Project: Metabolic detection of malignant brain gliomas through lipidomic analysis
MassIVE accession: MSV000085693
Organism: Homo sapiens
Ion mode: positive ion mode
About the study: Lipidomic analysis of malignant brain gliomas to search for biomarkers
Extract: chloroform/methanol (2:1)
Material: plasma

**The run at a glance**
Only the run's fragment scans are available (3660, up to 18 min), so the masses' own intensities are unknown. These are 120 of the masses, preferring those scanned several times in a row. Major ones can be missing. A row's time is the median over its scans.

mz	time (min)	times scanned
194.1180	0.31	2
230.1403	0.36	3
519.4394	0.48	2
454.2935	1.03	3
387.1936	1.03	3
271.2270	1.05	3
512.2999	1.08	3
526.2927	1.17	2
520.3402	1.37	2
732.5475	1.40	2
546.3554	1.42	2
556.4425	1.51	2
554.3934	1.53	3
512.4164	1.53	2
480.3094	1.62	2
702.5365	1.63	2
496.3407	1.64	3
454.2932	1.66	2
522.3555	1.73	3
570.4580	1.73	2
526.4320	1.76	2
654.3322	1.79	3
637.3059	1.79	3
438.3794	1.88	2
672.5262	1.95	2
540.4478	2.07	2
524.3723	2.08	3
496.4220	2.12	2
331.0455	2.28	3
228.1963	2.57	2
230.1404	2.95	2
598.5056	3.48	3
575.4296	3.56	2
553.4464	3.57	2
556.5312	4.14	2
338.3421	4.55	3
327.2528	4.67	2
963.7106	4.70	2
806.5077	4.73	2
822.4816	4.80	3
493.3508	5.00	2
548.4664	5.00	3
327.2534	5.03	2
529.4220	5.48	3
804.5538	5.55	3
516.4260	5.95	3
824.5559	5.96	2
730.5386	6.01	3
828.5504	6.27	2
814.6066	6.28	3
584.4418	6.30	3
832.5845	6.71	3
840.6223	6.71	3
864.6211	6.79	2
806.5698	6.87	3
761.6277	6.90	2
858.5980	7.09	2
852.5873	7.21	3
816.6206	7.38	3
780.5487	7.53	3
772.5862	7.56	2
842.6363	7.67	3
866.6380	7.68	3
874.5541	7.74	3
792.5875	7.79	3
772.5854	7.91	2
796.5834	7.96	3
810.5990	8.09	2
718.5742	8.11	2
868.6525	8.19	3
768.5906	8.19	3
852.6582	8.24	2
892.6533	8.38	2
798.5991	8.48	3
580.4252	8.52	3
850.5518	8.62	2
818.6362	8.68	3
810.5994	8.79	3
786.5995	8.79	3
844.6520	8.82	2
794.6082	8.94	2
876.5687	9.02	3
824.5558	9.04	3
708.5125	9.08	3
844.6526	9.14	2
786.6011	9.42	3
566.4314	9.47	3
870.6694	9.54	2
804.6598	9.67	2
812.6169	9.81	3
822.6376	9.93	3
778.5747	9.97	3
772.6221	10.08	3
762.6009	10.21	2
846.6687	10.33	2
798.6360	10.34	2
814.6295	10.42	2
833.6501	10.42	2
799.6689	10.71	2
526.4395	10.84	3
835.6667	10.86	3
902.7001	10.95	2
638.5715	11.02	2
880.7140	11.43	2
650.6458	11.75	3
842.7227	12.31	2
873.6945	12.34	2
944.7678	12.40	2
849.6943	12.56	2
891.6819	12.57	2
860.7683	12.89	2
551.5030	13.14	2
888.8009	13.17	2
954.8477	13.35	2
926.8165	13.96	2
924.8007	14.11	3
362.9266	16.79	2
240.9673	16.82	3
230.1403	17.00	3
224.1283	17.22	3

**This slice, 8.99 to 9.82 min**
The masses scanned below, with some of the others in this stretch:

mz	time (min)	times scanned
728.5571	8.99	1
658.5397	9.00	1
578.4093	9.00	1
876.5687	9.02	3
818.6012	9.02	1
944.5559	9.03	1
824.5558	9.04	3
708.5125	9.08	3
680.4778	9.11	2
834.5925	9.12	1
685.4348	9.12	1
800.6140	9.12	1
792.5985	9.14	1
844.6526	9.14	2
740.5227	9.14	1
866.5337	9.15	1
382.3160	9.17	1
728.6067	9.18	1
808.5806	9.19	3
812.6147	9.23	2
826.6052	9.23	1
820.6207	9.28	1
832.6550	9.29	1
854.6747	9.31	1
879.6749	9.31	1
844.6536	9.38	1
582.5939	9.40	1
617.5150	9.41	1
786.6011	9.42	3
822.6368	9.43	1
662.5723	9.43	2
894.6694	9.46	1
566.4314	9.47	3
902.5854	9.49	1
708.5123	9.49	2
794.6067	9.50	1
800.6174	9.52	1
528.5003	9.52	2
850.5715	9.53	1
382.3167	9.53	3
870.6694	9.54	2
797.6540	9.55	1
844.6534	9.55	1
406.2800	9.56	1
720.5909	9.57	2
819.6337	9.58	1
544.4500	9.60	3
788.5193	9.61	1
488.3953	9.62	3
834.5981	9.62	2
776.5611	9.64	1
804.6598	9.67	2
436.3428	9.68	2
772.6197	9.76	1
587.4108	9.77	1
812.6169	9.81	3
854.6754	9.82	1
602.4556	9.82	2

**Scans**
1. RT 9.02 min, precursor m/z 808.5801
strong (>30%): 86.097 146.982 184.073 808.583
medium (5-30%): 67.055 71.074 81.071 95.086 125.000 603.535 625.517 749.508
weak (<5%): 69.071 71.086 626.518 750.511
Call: Tentative composition C44H84NNaO8P+. (p = 0.81). Likely class: Glycerophospholipids.
Peak assignments: 808.583: C44H84NNaO8P+ (precursor) | 146.982: C2H5NaO4P+ | 95.086: C7H11+ | 86.097: C5H12N+ | 81.071: C6H9+ | 71.086: C5H11+ | 69.071: C5H9+ | 67.055: C5H7+

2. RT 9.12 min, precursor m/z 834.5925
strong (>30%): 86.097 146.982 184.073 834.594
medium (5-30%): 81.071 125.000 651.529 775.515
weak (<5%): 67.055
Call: By mass alone: 86.097 C5H12N+, 81.071 C6H9+.

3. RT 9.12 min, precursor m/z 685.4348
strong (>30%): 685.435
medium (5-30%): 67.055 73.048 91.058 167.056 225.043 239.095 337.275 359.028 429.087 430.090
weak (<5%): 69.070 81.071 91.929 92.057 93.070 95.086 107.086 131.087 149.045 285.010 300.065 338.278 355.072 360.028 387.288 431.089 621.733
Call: Reads as siloxane background ion. (p = 0.95)

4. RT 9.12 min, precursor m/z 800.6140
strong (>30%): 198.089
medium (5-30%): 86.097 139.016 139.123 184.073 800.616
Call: [M]+ of C45H87NO8P; a weak lead is CCCCCCCCC=CCCCCCCCC(=O)OCC(COP(=O)(OC)OCC[N+](C)(C)C)OC(=O)CCCCCCCC=CCCCCCCCC or something close to it. (p = 0.59). Likely class: Glycerophospholipids.
Peak assignments: 800.616: C45H87NO8P+ (precursor) | 198.089: C6H17NO4P+ | 139.016: C3H8O4P+ | 86.097: C5H12N+

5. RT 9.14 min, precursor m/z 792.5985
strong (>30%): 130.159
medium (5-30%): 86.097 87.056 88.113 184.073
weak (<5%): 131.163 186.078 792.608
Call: By mass alone: 130.159 C8H20N+, 88.113 C5H14N+, 87.056 C3H7N2O+, 86.097 C5H12N+.

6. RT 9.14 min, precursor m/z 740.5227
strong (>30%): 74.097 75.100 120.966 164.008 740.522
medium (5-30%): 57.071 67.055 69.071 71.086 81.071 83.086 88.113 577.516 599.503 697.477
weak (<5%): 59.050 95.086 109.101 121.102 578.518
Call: Tentatively the lipid PE 34:1 (C39H76NO8P, [M+Na]+). This scan alone may not settle the call. (p = 0.66).
Peak assignments: 740.522: C39H76NNaO8P+ (precursor) | 697.477: C37H71NaO8P+ | 599.503: C37H68NaO4+ | 164.008: C2H8NNaO4P+ | 121.102: C9H13+ | 109.101: C8H13+ | 95.086: C7H11+ | 88.113: C5H14N+ | 83.086: C6H11+ | 81.071: C6H9+ | 74.097: C4H12N+ | 71.086: C5H11+ | 69.071: C5H9+ | 67.055: C5H7+ | 59.050: C3H7O+ | 57.071: C4H9+

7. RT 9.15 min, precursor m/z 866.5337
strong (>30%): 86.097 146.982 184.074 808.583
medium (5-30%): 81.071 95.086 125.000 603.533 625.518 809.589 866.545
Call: Tentative composition C43H83KNNaO10P+. This ion alone may not settle the call. (p = 0.65).
Peak assignments: 603.533: C37H72NaO4+ | 146.982: C2H5NaO4P+ | 95.086: C7H11+ | 86.097: C5H12N+ | 81.071: C6H9+

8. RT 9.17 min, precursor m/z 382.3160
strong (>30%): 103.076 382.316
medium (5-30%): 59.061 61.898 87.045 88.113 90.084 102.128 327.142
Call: By mass alone: 103.076 C5H11O2+, 102.128 C6H16N+, 88.113 C5H14N+, 87.045 C4H7O2+, 59.061 C2H7N2+.

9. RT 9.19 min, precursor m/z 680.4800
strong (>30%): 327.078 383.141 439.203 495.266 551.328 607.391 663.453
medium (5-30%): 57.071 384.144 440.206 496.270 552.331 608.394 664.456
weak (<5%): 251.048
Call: [M+NH4]+ of C42H63O4P, probably Tris(2,4-di-tert-butylphenyl)phosphate, CC(C)(C)c1ccc(OP(=O)(Oc2ccc(C(C)(C)C)cc2C(C)(C)C)Oc2ccc(C(C)(C)C)cc2C(C)(C)C)c(C(C)(C)C)c1. (p = 0.86).
Structure candidates for C42H63O4P [M+NH4]+, most likely first: Tris(2,4-di-tert-butylphenyl)phosphate, CC(C)(C)c1ccc(OP(=O)(Oc2ccc(C(C)(C)C)cc2C(C)(C)C)Oc2ccc(C(C)(C)C)cc2C(C)(C)C)c(C(C)(C)C)c1: 0.86 | other: 0.14
Peak assignments: 663.453: C42H64O4P+ | 607.391: C38H56O4P+ | 551.328: C34H48O4P+ | 495.266: C30H40O4P+ | 439.203: C26H32O4P+ | 383.141: C22H24O4P+ | 327.078: C18H16O4P+ | 251.048: C12H12O4P+ | 57.071: C4H9+

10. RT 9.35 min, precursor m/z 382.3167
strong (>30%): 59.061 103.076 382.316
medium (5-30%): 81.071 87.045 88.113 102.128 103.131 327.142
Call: Ranked ion formulas (unconfirmed): C20H40N5O2+ 0.08. By mass alone: 103.076 C5H11O2+, 102.128 C6H16N+, 88.113 C5H14N+, 87.045 C4H7O2+, 81.071 C6H9+, 59.061 C2H7N2+.

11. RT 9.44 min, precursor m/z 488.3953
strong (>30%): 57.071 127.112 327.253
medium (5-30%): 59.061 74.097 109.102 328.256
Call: Tentative composition C27H54NO6+.
Peak assignments: 327.253: C19H35O4+ | 127.112: C8H15O+ | 109.102: C8H13+ | 57.071: C4H9+

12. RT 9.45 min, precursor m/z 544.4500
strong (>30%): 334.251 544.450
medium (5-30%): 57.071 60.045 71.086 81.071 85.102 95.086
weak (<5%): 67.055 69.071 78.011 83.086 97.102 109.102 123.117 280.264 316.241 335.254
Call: Ranked ion formulas (unconfirmed): C31H63NO4P+ 0.74. If right, neutral C31H62NO4P, [M+H]+. If C31H63NO4P+: fragment formulas: 334.251 C17H37NO3P+, 280.264 C18H34NO+, 123.117 C9H15+, 109.102 C8H13+, 97.102 C7H13+, 95.086 C7H11+, 85.102 C6H13+, 83.086 C6H11+, 81.071 C6H9+, 71.086 C5H11+, 69.071 C5H9+, 67.055 C5H7+, 60.045 C2H6NO+, 57.071 C4H9+.

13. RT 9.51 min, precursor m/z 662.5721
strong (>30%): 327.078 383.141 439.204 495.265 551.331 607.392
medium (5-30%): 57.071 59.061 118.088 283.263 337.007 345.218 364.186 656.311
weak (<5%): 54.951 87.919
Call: Tentative composition C41H76NO5+. Much of the strong signal is not assigned to this ion.

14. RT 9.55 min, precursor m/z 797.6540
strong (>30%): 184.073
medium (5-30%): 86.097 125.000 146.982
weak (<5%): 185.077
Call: Lipid SM 41:3;O2 (C46H89N2O6P, [M+H]+); chains and positions are not fixed. (p = 0.98).
Peak assignments: 184.073: C5H15NO4P+ | 125.000: C2H6O4P+ | 86.097: C5H12N+

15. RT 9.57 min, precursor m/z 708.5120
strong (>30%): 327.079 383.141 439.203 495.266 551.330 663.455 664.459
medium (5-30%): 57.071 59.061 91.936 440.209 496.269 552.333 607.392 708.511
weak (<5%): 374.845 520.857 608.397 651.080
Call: Losses from the precursor: C2H7N to 663.455. By mass alone: 59.061 C2H7N2+, 57.071 C4H9+.

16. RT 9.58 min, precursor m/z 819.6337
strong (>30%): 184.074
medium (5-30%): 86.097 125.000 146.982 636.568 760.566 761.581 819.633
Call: Appears at about the same time as scan 14, and the two masses fit one molecule, C46H89N2O6P, as [M+H]+ there and [M+Na]+ here. The ion is then C46H89N2NaO6P+.
Peak assignments: 819.633: C46H89N2NaO6P+ (precursor) | 760.566: C43H80NNaO6P+ | 146.982: C2H5NaO4P+ | 86.097: C5H12N+

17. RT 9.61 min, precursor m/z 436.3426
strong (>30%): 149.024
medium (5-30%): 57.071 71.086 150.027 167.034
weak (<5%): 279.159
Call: Ion C26H46NO4+, likely [M+NH4]+ of C26H42O4; structure open. (p = 0.93).
Structure candidates for C26H42O4 [M+NH4]+, most likely first: Dinonyl phthalate, CCCCCCCCCOC(=O)c1ccccc1C(=O)OCCCCCCCCC: 0.11 | Octyl decyl phthalate, CCCCCCCCCCOC(=O)c1ccccc1C(=O)OCCCCCCCC: 0.05 | 1-O-heptyl 2-O-undecyl benzene-1,2-dicarboxylate, CCCCCCCCCCCOC(=O)c1ccccc1C(=O)OCCCCCCC: 0.04 | bis(2-ethylheptyl) benzene-1,2-dicarboxylate, CCCCCC(CC)COC(=O)c1ccccc1C(=O)OCC(CC)CCCCC: 0.03 | other: 0.77
Peak assignments: 279.159: C16H23O4+ | 167.034: C8H7O4+ | 149.024: C8H5O3+ | 71.086: C5H11+ | 57.071: C4H9+

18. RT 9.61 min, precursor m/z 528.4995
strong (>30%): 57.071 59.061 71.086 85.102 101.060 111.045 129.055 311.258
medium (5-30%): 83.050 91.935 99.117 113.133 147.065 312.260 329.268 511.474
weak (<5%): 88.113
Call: Ion C32H66NO4+, likely [M+NH4]+ of C32H62O4; structure open. (p = 0.90). Likely class: Fatty Acyls.
Structure candidates for C32H62O4 [M+NH4]+, most likely first: bis(11-methyldodecyl) hexanedioate, CC(C)CCCCCCCCCCOC(=O)CCCCC(=O)OCCCCCCCCCCC(C)C: 0.16 | ditridecyl hexanedioate, CCCCCCCCCCCCCOC(=O)CCCCC(=O)OCCCCCCCCCCCCC: 0.12 | other: 0.72
Peak assignments: 511.474: C32H63O4+ | 147.065: C6H11O4+ | 129.055: C6H9O3+ | 113.133: C8H17+ | 111.045: C6H7O2+ | 101.060: C5H9O2+ | 99.117: C7H15+ | 85.102: C6H13+ | 83.050: C5H7O+ | 71.086: C5H11+ | 57.071: C4H9+

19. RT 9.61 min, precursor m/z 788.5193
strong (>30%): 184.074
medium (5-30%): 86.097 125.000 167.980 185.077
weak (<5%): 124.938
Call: The ion is best explained as C45H75NO8P+.
Peak assignments: 184.074: C5H15NO4P+ | 125.000: C2H6O4P+ | 86.097: C5H12N+

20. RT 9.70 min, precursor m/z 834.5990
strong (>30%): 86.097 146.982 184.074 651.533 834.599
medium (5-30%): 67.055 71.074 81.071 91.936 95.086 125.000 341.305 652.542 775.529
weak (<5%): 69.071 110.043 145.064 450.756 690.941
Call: Ion C46H86NNaO8P+, likely [M+Na]+ of C46H86NO8P; structure open. (p = 0.81).
Peak assignments: 834.599: C46H86NNaO8P+ (precursor) | 775.529: C43H77NaO8P+ | 652.542: C37H76NNaO4P+ | 341.305: C21H41O3+ | 146.982: C2H5NaO4P+ | 95.086: C7H11+ | 86.097: C5H12N+ | 81.071: C6H9+ | 69.071: C5H9+ | 67.055: C5H7+

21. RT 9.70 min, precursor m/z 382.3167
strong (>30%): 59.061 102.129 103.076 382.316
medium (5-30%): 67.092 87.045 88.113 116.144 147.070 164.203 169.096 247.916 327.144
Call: By mass alone: 116.144 C7H18N+, 103.076 C5H11O2+, 102.129 C6H16N+, 88.113 C5H14N+, 87.045 C4H7O2+, 59.061 C2H7N2+.

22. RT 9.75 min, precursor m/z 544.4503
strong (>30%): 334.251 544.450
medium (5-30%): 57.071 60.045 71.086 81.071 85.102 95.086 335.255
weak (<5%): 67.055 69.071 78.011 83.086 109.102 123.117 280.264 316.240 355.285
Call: By mass alone: 123.117 C9H15+, 109.102 C8H13+, 95.086 C7H11+, 85.102 C6H13+, 83.086 C6H11+, 81.071 C6H9+, 71.086 C5H11+, 69.071 C5H9+, 67.055 C5H7+, 60.045 C2H6NO+, 57.071 C4H9+.

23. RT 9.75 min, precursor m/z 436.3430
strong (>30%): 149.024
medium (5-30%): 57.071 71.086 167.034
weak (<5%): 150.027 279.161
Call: Ion C26H46NO4+, likely [M+NH4]+ of C26H42O4; structure open. (p = 0.93).
Structure candidates for C26H42O4 [M+NH4]+, most likely first: Dinonyl phthalate, CCCCCCCCCOC(=O)c1ccccc1C(=O)OCCCCCCCCC: 0.11 | Octyl decyl phthalate, CCCCCCCCCCOC(=O)c1ccccc1C(=O)OCCCCCCCC: 0.05 | 1-O-heptyl 2-O-undecyl benzene-1,2-dicarboxylate, CCCCCCCCCCCOC(=O)c1ccccc1C(=O)OCCCCCCC: 0.04 | bis(2-ethylheptyl) benzene-1,2-dicarboxylate, CCCCCC(CC)COC(=O)c1ccccc1C(=O)OCC(CC)CCCCC: 0.03 | other: 0.77
Peak assignments: 279.161: C16H23O4+ | 167.034: C8H7O4+ | 149.024: C8H5O3+ | 71.086: C5H11+ | 57.071: C4H9+

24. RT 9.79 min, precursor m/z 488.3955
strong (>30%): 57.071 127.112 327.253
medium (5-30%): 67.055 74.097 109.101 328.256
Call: Tentative composition C27H54NO6+.
Peak assignments: 327.253: C19H35O4+ | 127.112: C8H15O+ | 109.101: C8H13+ | 67.055: C5H7+ | 57.071: C4H9+

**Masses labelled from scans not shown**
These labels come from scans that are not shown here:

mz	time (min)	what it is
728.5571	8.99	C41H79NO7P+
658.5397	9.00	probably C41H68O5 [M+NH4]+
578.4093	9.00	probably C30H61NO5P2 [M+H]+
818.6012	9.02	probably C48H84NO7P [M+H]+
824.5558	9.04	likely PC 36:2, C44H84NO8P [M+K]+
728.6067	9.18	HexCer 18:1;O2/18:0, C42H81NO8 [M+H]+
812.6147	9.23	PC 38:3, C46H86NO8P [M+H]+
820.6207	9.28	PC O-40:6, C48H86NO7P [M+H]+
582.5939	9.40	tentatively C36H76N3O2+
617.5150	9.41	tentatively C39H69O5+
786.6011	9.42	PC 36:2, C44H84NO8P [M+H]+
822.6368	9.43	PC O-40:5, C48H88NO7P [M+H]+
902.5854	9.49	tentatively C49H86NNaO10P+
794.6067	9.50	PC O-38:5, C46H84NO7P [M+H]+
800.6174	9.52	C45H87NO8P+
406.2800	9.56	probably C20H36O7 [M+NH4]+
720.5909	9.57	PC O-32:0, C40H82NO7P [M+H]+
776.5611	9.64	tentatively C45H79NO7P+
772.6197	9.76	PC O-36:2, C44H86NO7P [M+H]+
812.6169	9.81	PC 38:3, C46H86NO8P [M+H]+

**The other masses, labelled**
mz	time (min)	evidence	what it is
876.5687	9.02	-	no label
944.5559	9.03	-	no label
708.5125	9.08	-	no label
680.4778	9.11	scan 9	likely Tris(2,4-di-tert-butylphenyl)phosphate, C42H63O4P [M+NH4]+, usually a lab contaminant
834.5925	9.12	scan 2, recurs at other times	no label (perhaps background, or a peak's tail)
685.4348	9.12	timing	probably [M+Na]+ of the molecule that gives 680.4778 (likely Tris(2,4-di-tert-butylphenyl)phosphate), usually a lab contaminant
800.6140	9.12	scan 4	tentatively CCCCCCCCC=CCCCCCCCC(=O)OCC(COP(=O)(OC)OCC[N+](C)(C)C)OC(=O)CCCCCCCC=CCCCCCCCC or an isomer, C45H87NO8P [M]+
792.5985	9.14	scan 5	no label
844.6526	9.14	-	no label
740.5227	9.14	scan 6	tentatively PE 34:1, C39H76NO8P [M+Na]+
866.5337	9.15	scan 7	tentatively C43H83KNNaO10P+
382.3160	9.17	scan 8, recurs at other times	no label (perhaps background, or a peak's tail)
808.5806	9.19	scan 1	tentatively C44H84NNaO8P+
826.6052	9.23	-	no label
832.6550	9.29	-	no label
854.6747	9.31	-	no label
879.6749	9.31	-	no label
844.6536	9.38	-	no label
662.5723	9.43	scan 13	tentatively C41H76NO5+ (the spectrum may be mixed)
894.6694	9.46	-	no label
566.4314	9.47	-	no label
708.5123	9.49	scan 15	no label
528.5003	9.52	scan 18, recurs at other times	probably C32H62O4 [M+NH4]+ (perhaps background, or a peak's tail)
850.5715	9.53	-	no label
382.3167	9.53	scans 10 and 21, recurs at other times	no label (perhaps background, or a peak's tail)
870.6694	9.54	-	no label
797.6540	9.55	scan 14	SM 41:3;O2, C46H89N2O6P [M+H]+
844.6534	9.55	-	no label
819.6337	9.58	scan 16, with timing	probably [M+Na]+ of the molecule that gives 797.6540 (SM 41:3;O2)
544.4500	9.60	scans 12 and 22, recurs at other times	no label (perhaps background, or a peak's tail)
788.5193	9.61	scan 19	C45H75NO8P+
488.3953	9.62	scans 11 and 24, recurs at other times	tentatively C27H54NO6+ (perhaps background, or a peak's tail)
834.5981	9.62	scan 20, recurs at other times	probably C46H86NO8P [M+Na]+ (perhaps background, or a peak's tail)
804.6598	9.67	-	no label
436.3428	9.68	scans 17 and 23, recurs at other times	probably C26H42O4 [M+NH4]+ (perhaps background, or a peak's tail)
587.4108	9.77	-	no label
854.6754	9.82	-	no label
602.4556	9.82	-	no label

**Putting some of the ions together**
- At 9.11 min, 2 masses probably come from one molecule, likely Tris(2,4-di-tert-butylphenyl)phosphate (C42H63O4P), usually a lab contaminant: 680.4778 [M+NH4]+ and 685.4348 [M+Na]+.
- At 9.55 min, 2 masses probably come from one molecule, SM 41:3;O2 (C46H89N2O6P): 797.6540 [M+H]+ and 819.6337 [M+Na]+.